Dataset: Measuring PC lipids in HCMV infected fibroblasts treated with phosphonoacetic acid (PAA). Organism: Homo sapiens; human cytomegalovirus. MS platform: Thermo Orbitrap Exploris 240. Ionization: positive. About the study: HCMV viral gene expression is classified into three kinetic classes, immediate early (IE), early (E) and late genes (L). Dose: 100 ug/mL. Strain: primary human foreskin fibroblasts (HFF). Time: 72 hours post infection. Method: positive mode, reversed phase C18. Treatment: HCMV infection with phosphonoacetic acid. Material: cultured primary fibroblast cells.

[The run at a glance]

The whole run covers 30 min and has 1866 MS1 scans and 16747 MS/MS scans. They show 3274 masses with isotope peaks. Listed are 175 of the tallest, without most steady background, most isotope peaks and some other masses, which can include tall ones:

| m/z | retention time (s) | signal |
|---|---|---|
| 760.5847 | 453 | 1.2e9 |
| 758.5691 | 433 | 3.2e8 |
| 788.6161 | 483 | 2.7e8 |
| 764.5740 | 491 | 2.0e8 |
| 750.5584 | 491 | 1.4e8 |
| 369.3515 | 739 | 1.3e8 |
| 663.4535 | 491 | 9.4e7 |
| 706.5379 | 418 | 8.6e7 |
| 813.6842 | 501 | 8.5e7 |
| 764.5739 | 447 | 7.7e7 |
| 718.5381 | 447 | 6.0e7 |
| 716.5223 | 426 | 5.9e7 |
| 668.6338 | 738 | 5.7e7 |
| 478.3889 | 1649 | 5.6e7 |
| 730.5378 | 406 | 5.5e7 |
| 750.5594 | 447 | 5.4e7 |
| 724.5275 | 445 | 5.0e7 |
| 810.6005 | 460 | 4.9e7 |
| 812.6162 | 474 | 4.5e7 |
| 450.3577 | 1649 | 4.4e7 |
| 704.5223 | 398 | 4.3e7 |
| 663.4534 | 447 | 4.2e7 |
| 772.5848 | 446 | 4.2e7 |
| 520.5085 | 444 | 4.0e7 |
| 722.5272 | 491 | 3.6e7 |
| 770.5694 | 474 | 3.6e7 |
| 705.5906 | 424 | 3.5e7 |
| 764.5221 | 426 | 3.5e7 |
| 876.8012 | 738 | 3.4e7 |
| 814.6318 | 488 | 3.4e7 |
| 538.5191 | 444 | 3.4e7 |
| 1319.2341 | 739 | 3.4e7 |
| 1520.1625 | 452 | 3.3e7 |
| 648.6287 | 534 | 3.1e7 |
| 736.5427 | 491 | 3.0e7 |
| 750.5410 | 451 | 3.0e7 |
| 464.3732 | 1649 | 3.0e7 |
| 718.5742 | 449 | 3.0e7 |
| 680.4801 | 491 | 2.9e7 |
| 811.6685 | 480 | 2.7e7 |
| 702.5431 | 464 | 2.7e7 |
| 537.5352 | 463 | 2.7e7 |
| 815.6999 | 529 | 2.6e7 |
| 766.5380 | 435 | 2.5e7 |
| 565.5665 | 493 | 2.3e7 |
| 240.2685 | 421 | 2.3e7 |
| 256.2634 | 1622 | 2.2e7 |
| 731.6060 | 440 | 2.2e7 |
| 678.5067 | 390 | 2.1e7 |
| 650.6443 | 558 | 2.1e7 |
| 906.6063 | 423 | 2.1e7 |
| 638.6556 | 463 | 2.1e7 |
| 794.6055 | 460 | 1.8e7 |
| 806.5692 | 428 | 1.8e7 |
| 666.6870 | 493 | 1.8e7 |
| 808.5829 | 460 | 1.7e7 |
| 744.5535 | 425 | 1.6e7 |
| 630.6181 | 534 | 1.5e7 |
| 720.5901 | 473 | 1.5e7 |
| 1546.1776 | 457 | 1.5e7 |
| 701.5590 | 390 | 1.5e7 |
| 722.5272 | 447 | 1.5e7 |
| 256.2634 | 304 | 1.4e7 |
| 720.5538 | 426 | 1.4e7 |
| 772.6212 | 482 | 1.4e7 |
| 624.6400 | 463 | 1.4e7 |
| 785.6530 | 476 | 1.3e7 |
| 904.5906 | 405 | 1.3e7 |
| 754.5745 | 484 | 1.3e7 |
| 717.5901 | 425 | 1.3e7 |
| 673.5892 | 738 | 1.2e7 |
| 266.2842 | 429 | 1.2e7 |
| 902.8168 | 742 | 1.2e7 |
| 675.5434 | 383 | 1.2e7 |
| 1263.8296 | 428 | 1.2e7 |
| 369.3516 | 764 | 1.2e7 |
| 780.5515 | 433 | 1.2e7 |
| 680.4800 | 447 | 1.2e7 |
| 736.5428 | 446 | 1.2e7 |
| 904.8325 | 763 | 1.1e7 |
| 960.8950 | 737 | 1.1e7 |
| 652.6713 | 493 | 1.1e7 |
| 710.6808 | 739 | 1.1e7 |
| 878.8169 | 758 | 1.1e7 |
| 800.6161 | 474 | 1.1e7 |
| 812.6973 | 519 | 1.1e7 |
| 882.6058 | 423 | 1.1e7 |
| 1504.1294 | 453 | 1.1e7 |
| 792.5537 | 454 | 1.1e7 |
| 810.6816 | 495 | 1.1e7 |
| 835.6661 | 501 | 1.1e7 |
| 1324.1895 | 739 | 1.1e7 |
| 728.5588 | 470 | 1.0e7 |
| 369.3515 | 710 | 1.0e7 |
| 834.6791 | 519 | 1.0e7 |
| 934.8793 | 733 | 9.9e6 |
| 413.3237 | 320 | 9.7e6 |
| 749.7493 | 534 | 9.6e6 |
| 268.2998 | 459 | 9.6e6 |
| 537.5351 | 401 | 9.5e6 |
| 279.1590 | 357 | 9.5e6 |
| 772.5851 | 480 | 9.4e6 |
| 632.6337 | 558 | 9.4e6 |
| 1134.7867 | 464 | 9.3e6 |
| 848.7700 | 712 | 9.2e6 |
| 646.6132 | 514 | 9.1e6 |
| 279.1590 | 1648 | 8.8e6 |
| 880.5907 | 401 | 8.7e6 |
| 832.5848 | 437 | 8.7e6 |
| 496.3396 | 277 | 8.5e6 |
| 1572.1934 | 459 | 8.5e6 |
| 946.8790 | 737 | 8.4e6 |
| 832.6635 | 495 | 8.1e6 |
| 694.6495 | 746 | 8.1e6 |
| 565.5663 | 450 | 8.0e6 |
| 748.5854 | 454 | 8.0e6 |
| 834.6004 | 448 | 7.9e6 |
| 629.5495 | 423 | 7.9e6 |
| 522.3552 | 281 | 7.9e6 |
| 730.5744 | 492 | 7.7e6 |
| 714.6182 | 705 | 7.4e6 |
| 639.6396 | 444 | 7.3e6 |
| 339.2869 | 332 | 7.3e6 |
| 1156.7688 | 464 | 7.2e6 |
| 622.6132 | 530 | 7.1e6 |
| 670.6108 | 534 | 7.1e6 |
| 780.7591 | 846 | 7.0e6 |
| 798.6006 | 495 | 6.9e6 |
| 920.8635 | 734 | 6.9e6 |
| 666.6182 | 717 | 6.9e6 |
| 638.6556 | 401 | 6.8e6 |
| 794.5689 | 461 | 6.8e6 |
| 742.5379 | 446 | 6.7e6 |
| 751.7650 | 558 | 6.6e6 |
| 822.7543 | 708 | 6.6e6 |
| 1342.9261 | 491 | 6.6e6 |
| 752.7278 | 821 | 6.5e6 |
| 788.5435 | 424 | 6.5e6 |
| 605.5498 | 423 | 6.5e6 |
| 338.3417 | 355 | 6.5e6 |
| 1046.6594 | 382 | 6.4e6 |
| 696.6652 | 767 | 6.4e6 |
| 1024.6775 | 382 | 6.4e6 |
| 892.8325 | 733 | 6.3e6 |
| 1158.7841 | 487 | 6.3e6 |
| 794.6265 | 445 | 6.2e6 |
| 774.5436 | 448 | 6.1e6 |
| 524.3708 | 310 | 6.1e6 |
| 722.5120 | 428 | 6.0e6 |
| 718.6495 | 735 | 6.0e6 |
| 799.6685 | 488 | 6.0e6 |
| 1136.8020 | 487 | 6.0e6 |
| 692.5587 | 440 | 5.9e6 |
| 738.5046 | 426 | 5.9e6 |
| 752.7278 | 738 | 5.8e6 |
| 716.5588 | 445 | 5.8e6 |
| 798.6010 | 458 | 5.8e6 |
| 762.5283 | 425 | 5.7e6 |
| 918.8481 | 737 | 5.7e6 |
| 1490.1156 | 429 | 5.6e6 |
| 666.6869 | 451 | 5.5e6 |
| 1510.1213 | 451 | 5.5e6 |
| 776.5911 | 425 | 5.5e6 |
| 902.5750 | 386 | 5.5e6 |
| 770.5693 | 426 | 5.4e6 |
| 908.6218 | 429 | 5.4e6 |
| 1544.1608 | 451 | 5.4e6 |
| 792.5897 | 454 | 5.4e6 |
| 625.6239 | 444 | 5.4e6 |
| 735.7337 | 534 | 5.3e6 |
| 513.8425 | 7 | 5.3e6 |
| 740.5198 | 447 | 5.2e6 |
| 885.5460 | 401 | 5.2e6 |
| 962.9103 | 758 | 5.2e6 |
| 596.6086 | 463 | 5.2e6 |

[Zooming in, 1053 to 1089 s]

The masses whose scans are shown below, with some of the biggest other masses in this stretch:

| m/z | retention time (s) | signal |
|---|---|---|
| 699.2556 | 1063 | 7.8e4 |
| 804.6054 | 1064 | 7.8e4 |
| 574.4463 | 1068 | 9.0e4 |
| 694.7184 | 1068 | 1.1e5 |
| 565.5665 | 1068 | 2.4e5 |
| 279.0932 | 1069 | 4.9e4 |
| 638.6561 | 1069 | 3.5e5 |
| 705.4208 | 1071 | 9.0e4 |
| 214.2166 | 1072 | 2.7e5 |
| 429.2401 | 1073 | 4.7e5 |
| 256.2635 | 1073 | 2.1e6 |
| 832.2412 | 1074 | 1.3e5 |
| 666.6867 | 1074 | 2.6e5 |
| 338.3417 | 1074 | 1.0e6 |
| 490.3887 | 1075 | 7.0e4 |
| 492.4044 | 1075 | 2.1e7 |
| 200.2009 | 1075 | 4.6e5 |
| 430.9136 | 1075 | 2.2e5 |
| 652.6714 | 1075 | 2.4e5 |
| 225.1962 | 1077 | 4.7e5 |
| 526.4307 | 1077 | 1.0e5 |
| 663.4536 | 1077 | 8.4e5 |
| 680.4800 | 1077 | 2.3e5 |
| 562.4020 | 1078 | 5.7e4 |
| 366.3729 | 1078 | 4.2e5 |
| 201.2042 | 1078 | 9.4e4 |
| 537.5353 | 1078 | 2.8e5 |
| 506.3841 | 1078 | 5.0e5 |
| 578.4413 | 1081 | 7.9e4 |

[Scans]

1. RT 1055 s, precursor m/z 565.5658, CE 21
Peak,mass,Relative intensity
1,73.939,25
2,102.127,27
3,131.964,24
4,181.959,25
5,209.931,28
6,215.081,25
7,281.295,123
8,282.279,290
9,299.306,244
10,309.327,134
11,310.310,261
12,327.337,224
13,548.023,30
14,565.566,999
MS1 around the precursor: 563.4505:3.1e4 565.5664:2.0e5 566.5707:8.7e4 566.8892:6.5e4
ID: Likely N-[2-(hexadecanoylamino)ethyl]octadecanamide, CCCCCCCCCCCCCCCCCC(=O)NCCNC(=O)CCCCCCCCCCCCCCC or a close isomer (C36H72N2O2, [M+H]+). (p = 0.71).
Assigned peaks:
102.127 C6H16N+
281.295 C18H37N2+
282.279 C18H36NO+
299.306 C18H39N2O+
309.327 C20H41N2+
310.310 C20H40NO+
327.337 C20H43N2O+
565.566 C36H73N2O2+ precursor

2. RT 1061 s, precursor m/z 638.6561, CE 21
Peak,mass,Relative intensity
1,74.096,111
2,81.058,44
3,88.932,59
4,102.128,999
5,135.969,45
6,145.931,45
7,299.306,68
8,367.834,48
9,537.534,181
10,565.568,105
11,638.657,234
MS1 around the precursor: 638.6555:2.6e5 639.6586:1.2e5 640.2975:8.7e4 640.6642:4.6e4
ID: Candidate ion formulas, none certain: C40H84N3O2+ 0.58. Under C40H84N3O2+: assigned ions: 565.568 C36H73N2O2+, 537.534 C34H69N2O2+, 299.306 C18H39N2O+, 102.128 C6H16N+, 74.096 C4H12N+.

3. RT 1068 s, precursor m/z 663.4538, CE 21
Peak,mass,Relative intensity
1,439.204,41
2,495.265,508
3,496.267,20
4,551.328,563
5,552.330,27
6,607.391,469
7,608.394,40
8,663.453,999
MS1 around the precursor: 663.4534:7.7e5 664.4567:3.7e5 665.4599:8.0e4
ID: Likely Tris(2,4-di-tert-butylphenyl)phosphate, CC(C)(C)c1ccc(OP(=O)(Oc2ccc(C(C)(C)C)cc2C(C)(C)C)Oc2ccc(C(C)(C)C)cc2C(C)(C)C)c(C(C)(C)C)c1 (C42H63O4P, [M+H]+). (p = 0.81).
Assigned peaks:
439.204 C26H32O4P+
495.265 C30H40O4P+
551.328 C34H48O4P+
607.391 C38H56O4P+ loss of C4H8
663.453 C42H64O4P+ precursor
Candidates for C42H63O4P [M+H]+, with the chance of each:
Tris(2,4-di-tert-butylphenyl)phosphate, CC(C)(C)c1ccc(OP(=O)(Oc2ccc(C(C)(C)C)cc2C(C)(C)C)Oc2ccc(C(C)(C)C)cc2C(C)(C)C)c(C(C)(C)C)c1: 0.81
something else: 0.19

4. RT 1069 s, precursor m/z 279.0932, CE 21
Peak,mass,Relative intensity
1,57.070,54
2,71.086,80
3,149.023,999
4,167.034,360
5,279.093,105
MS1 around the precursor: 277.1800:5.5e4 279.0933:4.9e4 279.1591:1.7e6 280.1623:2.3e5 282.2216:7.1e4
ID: No annotation. The spectrum may be mixed.

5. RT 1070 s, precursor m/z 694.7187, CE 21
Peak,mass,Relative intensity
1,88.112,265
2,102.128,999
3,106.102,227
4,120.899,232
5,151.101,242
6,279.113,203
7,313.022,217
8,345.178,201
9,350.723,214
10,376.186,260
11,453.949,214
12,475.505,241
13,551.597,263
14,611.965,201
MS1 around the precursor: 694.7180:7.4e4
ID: Not annotated.

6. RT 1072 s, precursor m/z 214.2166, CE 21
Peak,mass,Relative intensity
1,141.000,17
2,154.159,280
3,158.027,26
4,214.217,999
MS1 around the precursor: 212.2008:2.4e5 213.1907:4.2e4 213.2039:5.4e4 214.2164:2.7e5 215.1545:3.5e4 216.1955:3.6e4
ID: Ion C13H28NO+, likely [M+H]+ of C13H27NO; structure open. (p = 0.94).
Assigned peaks:
154.159 C10H20N+ loss of C3H8O
214.217 C13H28NO+ precursor

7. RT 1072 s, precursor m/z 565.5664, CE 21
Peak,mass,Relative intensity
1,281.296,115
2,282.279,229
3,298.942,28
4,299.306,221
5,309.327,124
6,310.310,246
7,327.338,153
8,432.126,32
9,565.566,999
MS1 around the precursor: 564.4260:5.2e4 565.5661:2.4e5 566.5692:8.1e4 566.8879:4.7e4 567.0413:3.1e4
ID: Likely N-[2-(hexadecanoylamino)ethyl]octadecanamide, CCCCCCCCCCCCCCCCCC(=O)NCCNC(=O)CCCCCCCCCCCCCCC or a close isomer (C36H72N2O2, [M+H]+). (p = 0.73). Class: Fatty Acyls.
Assigned peaks:
282.279 C18H36NO+
299.306 C18H39N2O+
309.327 C20H41N2+
310.310 C20H40NO+
327.338 C20H43N2O+
565.566 C36H73N2O2+ precursor

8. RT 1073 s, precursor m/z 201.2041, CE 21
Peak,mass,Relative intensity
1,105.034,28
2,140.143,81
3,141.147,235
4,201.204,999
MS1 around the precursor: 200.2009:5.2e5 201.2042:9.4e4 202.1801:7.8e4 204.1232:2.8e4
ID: Ion formula C12H26NO+; adduct and structure open. What was isolated is the M+1 isotope of that ion.

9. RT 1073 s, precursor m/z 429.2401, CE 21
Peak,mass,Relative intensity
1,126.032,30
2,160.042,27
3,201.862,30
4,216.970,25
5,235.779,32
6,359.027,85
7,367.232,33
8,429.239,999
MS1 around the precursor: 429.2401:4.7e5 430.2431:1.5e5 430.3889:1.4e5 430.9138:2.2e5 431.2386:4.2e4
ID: Likely siloxane background ion. A better scan would help confirm this. (p = 0.93)

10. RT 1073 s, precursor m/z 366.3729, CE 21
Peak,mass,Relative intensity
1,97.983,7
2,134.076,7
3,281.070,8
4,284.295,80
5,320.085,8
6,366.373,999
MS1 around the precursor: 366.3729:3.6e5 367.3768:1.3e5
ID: Tentative composition C24H48NO+. (p = 0.89).
Assigned peaks:
284.295 C18H38NO+ loss of C6H10
366.373 C24H48NO+ precursor
Candidates for C24H47NO [M+H]+, with the chance of each:
N-cyclohexyloctadecanamide, CCCCCCCCCCCCCCCCCC(=O)NC1CCCCC1: 0.11
something else: 0.89

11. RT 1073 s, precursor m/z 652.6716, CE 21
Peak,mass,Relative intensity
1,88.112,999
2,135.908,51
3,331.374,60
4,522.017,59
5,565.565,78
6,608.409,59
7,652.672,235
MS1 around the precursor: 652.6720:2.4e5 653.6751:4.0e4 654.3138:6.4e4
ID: Candidate ion formulas, none certain: C41H86N3O2+ 0.25.

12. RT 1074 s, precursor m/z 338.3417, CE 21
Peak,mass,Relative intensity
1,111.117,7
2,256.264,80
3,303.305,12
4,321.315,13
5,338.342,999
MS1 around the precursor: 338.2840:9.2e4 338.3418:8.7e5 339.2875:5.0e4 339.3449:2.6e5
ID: Ion C22H44NO+, likely [M+H]+ of C22H43NO; structure open. (p = 0.87).
Assigned peaks:
111.117 C8H15+
256.264 C16H34NO+ loss of C6H10
303.305 C22H39+ loss of H2O + NH3
321.315 C22H41O+ loss of NH3
338.342 C22H44NO+ precursor

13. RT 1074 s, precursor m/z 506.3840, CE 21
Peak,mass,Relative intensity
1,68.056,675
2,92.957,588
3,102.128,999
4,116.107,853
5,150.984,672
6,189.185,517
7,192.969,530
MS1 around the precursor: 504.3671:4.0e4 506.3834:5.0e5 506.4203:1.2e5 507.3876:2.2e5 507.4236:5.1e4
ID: Tentative composition C30H52NO5+. Much of the strong signal is not assigned to this ion.

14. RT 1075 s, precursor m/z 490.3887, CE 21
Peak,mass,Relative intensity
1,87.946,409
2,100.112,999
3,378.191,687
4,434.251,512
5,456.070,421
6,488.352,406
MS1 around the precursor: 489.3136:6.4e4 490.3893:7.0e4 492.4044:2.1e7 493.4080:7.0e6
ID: Tentative composition C30H52NO4+. A better scan would help confirm this. Much of the strong signal is not assigned to this ion.

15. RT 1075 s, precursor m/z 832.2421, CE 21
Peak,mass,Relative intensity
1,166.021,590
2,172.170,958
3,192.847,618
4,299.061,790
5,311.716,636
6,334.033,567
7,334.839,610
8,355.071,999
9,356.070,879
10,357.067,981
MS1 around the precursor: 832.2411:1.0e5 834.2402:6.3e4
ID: Likely siloxane background ion. A better scan would help confirm this. (p = 0.93)

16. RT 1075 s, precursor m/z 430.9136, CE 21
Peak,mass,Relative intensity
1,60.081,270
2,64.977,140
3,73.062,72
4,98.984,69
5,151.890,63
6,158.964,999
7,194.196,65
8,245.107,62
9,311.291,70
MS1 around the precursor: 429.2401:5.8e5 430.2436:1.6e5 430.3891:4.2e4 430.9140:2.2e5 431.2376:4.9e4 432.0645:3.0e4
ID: Likely salt cluster ion. (p = 0.80) The spectrum may be mixed.

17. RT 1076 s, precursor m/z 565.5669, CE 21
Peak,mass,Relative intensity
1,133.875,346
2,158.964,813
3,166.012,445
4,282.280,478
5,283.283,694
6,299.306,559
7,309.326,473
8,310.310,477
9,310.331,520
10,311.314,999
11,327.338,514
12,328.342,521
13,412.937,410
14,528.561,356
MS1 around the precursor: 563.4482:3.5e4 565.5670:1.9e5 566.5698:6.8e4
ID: Ion formula C36H73N2O2+; adduct and structure open. Much of the strong signal is not assigned to this ion.

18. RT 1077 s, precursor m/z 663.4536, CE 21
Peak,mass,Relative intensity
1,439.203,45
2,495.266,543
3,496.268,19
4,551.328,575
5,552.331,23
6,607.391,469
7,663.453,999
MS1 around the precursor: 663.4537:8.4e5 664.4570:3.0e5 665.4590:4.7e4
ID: Likely Tris(2,4-di-tert-butylphenyl)phosphate, CC(C)(C)c1ccc(OP(=O)(Oc2ccc(C(C)(C)C)cc2C(C)(C)C)Oc2ccc(C(C)(C)C)cc2C(C)(C)C)c(C(C)(C)C)c1 (C42H63O4P, [M+H]+). (p = 0.81).
Assigned peaks:
439.203 C26H32O4P+
495.266 C30H40O4P+
551.328 C34H48O4P+
607.391 C38H56O4P+ loss of C4H8
663.453 C42H64O4P+ precursor
Candidates for C42H63O4P [M+H]+, with the chance of each:
Tris(2,4-di-tert-butylphenyl)phosphate, CC(C)(C)c1ccc(OP(=O)(Oc2ccc(C(C)(C)C)cc2C(C)(C)C)Oc2ccc(C(C)(C)C)cc2C(C)(C)C)c(C(C)(C)C)c1: 0.81
something else: 0.19

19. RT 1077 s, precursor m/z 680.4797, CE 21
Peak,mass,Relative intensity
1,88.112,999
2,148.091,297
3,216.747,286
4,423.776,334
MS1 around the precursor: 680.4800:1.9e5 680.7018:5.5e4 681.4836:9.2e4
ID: Tentative composition C42H67NO4P+. A better scan would help confirm this. (p = 0.72)

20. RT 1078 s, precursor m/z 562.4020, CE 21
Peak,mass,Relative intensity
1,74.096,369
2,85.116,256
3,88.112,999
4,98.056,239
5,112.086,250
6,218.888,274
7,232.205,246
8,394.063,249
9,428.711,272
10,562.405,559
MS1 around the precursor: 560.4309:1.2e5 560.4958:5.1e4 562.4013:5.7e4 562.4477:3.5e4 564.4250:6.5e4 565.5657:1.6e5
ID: Candidate ion formulas, none certain: C33H57NO4P+ 0.22.

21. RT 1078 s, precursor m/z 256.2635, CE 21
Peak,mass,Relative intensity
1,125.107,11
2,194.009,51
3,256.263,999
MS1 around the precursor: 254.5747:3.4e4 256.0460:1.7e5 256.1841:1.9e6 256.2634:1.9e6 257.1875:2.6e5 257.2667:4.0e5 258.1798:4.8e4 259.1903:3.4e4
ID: Ion formula C16H34NO+; adduct and structure open. May be an in-source fragment. The spectrum may be mixed.

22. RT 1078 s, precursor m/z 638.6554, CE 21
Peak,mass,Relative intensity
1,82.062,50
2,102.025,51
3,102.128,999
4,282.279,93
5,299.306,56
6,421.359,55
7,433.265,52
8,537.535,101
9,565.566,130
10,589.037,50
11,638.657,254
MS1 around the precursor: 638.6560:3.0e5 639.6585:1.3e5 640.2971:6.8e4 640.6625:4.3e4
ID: Candidate ion formulas, none certain: C40H84N3O2+ 0.63. Under C40H84N3O2+: peaks explained: 565.566 C36H73N2O2+, 537.535 C34H69N2O2+, 299.306 C18H39N2O+, 282.279 C18H36NO+, 102.128 C6H16N+.

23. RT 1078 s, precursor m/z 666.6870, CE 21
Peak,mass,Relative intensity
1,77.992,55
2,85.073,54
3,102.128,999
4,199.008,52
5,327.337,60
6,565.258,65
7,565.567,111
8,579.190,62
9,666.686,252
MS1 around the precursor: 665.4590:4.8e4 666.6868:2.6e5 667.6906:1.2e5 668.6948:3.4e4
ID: Candidate ion formulas, none certain: C42H88N3O2+ 0.36.

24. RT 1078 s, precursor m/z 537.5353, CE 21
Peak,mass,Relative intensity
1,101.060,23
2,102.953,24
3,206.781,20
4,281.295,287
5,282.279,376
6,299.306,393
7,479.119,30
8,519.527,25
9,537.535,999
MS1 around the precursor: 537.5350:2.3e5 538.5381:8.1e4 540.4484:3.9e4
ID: Ion formula C34H69N2O2+; adduct and structure open. (p = 1.00).
Assigned peaks:
101.060 C5H9O2+
281.295 C18H37N2+
282.279 C18H36NO+
299.306 C18H39N2O+
537.535 C34H69N2O2+ precursor

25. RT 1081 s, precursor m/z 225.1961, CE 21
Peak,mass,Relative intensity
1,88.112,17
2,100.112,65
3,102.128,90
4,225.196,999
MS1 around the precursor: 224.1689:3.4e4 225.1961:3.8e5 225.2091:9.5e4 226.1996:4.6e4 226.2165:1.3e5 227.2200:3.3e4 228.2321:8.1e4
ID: Best structure, with high confidence: Dicyclohexylurea, O=C(NC1CCCCC1)NC1CCCCC1 (C13H24N2O, [M+H]+). (p = 0.92).
Assigned peaks:
88.112 C5H14N+
100.112 C6H14N+
102.128 C6H16N+
225.196 C13H25N2O+ precursor
Candidates for C13H24N2O [M+H]+, with the chance of each:
Dicyclohexylurea, O=C(NC1CCCCC1)NC1CCCCC1: 0.92
something else: 0.08

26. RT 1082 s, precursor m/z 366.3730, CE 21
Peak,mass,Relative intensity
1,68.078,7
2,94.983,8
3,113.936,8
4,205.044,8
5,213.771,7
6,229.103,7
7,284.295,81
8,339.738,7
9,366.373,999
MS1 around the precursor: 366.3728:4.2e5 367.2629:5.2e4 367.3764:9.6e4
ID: Tentative composition C24H48NO+. (p = 0.84).
Assigned peaks:
284.295 C18H38NO+ loss of C6H10
366.373 C24H48NO+ precursor
Candidates for C24H47NO [M+H]+, with the chance of each:
N-cyclohexyloctadecanamide, CCCCCCCCCCCCCCCCCC(=O)NC1CCCCC1: 0.13
something else: 0.87

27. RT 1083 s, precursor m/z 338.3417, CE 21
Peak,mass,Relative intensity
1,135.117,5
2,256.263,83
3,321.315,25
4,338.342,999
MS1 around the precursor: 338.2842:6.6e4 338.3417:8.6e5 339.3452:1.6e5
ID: Ion formula C22H44NO+; adduct and structure open. (p = 0.99).
Assigned peaks:
135.117 C10H15+
256.263 C16H34NO+ loss of C6H10
321.315 C22H41O+ loss of NH3
338.342 C22H44NO+ precursor

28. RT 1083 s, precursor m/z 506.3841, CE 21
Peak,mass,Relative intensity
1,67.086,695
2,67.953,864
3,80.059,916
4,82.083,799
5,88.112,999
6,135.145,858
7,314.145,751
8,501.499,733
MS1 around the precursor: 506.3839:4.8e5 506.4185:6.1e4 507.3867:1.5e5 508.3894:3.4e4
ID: Tentative composition C30H52NO5+. Much of the strong signal is not assigned to this ion.

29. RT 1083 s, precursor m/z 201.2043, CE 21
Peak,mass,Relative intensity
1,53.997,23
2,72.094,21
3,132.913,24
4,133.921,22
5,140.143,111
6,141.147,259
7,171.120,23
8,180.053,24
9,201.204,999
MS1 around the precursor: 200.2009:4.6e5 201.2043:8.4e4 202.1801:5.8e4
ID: Ion formula C12H26NO+; adduct and structure open. What was isolated is the M+1 isotope of that ion.

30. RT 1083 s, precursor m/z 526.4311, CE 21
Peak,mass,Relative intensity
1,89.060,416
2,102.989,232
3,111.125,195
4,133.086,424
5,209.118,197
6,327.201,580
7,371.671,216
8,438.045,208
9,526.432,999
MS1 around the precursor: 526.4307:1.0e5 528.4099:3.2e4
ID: Ion formula C27H60NO8+; adduct and structure open. A better scan would help confirm this. (p = 0.95).
Assigned peaks:
209.118 C12H17O3+
327.201 C14H31O8+
526.432 C27H60NO8+ precursor

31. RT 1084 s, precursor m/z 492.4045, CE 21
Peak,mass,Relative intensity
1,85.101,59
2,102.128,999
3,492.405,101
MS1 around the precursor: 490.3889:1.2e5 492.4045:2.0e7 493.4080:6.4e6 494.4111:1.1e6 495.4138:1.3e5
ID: Tentative composition C30H54NO4+. (p = 0.51).
Assigned peaks:
85.101 C6H13+
102.128 C6H16N+
492.405 C30H54NO4+ precursor

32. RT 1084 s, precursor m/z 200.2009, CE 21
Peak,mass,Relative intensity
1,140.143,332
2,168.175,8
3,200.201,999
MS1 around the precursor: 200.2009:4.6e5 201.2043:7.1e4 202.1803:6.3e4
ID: Ion C12H26NO+, likely [M+H]+ of C12H25NO; structure open. (p = 0.88).
Assigned peaks:
140.143 C9H18N+ loss of C3H8O
200.201 C12H26NO+ precursor

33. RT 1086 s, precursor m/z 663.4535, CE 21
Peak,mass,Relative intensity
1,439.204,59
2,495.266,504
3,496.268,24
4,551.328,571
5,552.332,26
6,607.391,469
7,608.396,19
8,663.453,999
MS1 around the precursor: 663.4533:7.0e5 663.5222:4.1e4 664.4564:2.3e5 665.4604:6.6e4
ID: Likely Tris(2,4-di-tert-butylphenyl)phosphate, CC(C)(C)c1ccc(OP(=O)(Oc2ccc(C(C)(C)C)cc2C(C)(C)C)Oc2ccc(C(C)(C)C)cc2C(C)(C)C)c(C(C)(C)C)c1 (C42H63O4P, [M+H]+). (p = 0.81).
Assigned peaks:
439.204 C26H32O4P+
495.266 C30H40O4P+
551.328 C34H48O4P+
607.391 C38H56O4P+ loss of C4H8
663.453 C42H64O4P+ precursor
Candidates for C42H63O4P [M+H]+, with the chance of each:
Tris(2,4-di-tert-butylphenyl)phosphate, CC(C)(C)c1ccc(OP(=O)(Oc2ccc(C(C)(C)C)cc2C(C)(C)C)Oc2ccc(C(C)(C)C)cc2C(C)(C)C)c(C(C)(C)C)c1: 0.81
something else: 0.19

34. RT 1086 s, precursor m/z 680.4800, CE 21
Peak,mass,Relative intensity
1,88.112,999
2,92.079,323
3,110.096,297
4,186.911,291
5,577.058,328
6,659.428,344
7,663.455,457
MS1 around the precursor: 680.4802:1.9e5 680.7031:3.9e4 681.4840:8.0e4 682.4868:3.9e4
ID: Tentative composition C42H67NO4P+. A better scan would help confirm this. (p = 0.72).
Assigned peaks:
663.455 C42H64O4P+ loss of NH3

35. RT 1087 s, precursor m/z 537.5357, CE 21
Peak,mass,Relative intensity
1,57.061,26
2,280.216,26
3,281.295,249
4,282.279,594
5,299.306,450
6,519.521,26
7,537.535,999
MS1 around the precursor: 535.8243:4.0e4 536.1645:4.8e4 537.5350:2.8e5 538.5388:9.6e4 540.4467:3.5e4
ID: Ion formula C34H69N2O2+; adduct and structure open. (p = 1.00).
Assigned peaks:
281.295 C18H37N2+
282.279 C18H36NO+
299.306 C18H39N2O+
537.535 C34H69N2O2+ precursor

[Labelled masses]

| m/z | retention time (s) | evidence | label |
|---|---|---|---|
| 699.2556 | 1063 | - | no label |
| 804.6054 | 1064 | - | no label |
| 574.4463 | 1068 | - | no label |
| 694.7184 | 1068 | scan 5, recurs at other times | no label (perhaps background, or a peak's tail) |
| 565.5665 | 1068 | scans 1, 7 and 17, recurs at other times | likely N-[2-(hexadecanoylamino)ethyl]octadecanamide or an isomer, C36H72N2O2 [M+H]+, usually a lab contaminant (perhaps background, or a peak's tail) |
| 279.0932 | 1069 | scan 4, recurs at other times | no label (perhaps background, or a peak's tail) |
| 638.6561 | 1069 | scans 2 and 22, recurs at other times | no label (perhaps background, or a peak's tail) |
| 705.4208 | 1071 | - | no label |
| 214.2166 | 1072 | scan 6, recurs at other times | probably C13H27NO [M+H]+ (perhaps background, or a peak's tail) |
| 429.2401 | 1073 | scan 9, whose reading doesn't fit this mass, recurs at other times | no label (perhaps background, or a peak's tail) |
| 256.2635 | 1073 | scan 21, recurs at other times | probably C16H34NO+ (the spectrum may be mixed) (perhaps background, or a peak's tail) |
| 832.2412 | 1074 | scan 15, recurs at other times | probably a siloxane background ion (perhaps background, or a peak's tail) |
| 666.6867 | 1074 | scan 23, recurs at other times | no label (perhaps background, or a peak's tail) |
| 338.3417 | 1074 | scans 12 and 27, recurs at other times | probably C22H43NO [M+H]+ (perhaps background, or a peak's tail) |
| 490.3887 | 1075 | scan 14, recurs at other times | tentatively C30H52NO4+ (the spectrum may be mixed) (perhaps background, or a peak's tail) |
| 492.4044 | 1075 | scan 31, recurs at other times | tentatively C30H54NO4+ (perhaps background, or a peak's tail) |
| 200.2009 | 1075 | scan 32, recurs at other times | probably C12H25NO [M+H]+ (perhaps background, or a peak's tail) |
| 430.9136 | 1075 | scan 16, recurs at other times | probably a salt cluster ion (perhaps background, or a peak's tail) |
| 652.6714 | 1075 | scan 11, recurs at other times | no label (perhaps background, or a peak's tail) |
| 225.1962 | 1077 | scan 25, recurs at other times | Dicyclohexylurea, C13H24N2O [M+H]+, usually a lab contaminant (perhaps background, or a peak's tail) |
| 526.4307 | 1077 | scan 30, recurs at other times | probably C27H60NO8+ (perhaps background, or a peak's tail) |
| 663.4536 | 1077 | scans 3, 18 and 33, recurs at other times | likely Tris(2,4-di-tert-butylphenyl)phosphate, C42H63O4P [M+H]+, usually a lab contaminant (perhaps background, or a peak's tail) |
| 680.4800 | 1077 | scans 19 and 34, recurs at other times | tentatively C42H67NO4P+ (perhaps background, or a peak's tail) |
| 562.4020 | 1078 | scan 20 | no label |
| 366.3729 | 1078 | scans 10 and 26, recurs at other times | tentatively C24H48NO+ (perhaps background, or a peak's tail) |
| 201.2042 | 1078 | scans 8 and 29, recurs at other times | perhaps an isotope peak of C12H26NO+ (perhaps background, or a peak's tail) |
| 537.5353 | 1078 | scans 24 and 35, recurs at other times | C34H69N2O2+ (perhaps background, or a peak's tail) |
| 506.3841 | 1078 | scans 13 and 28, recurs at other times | tentatively C30H52NO5+ (the spectrum may be mixed) (perhaps background, or a peak's tail) |
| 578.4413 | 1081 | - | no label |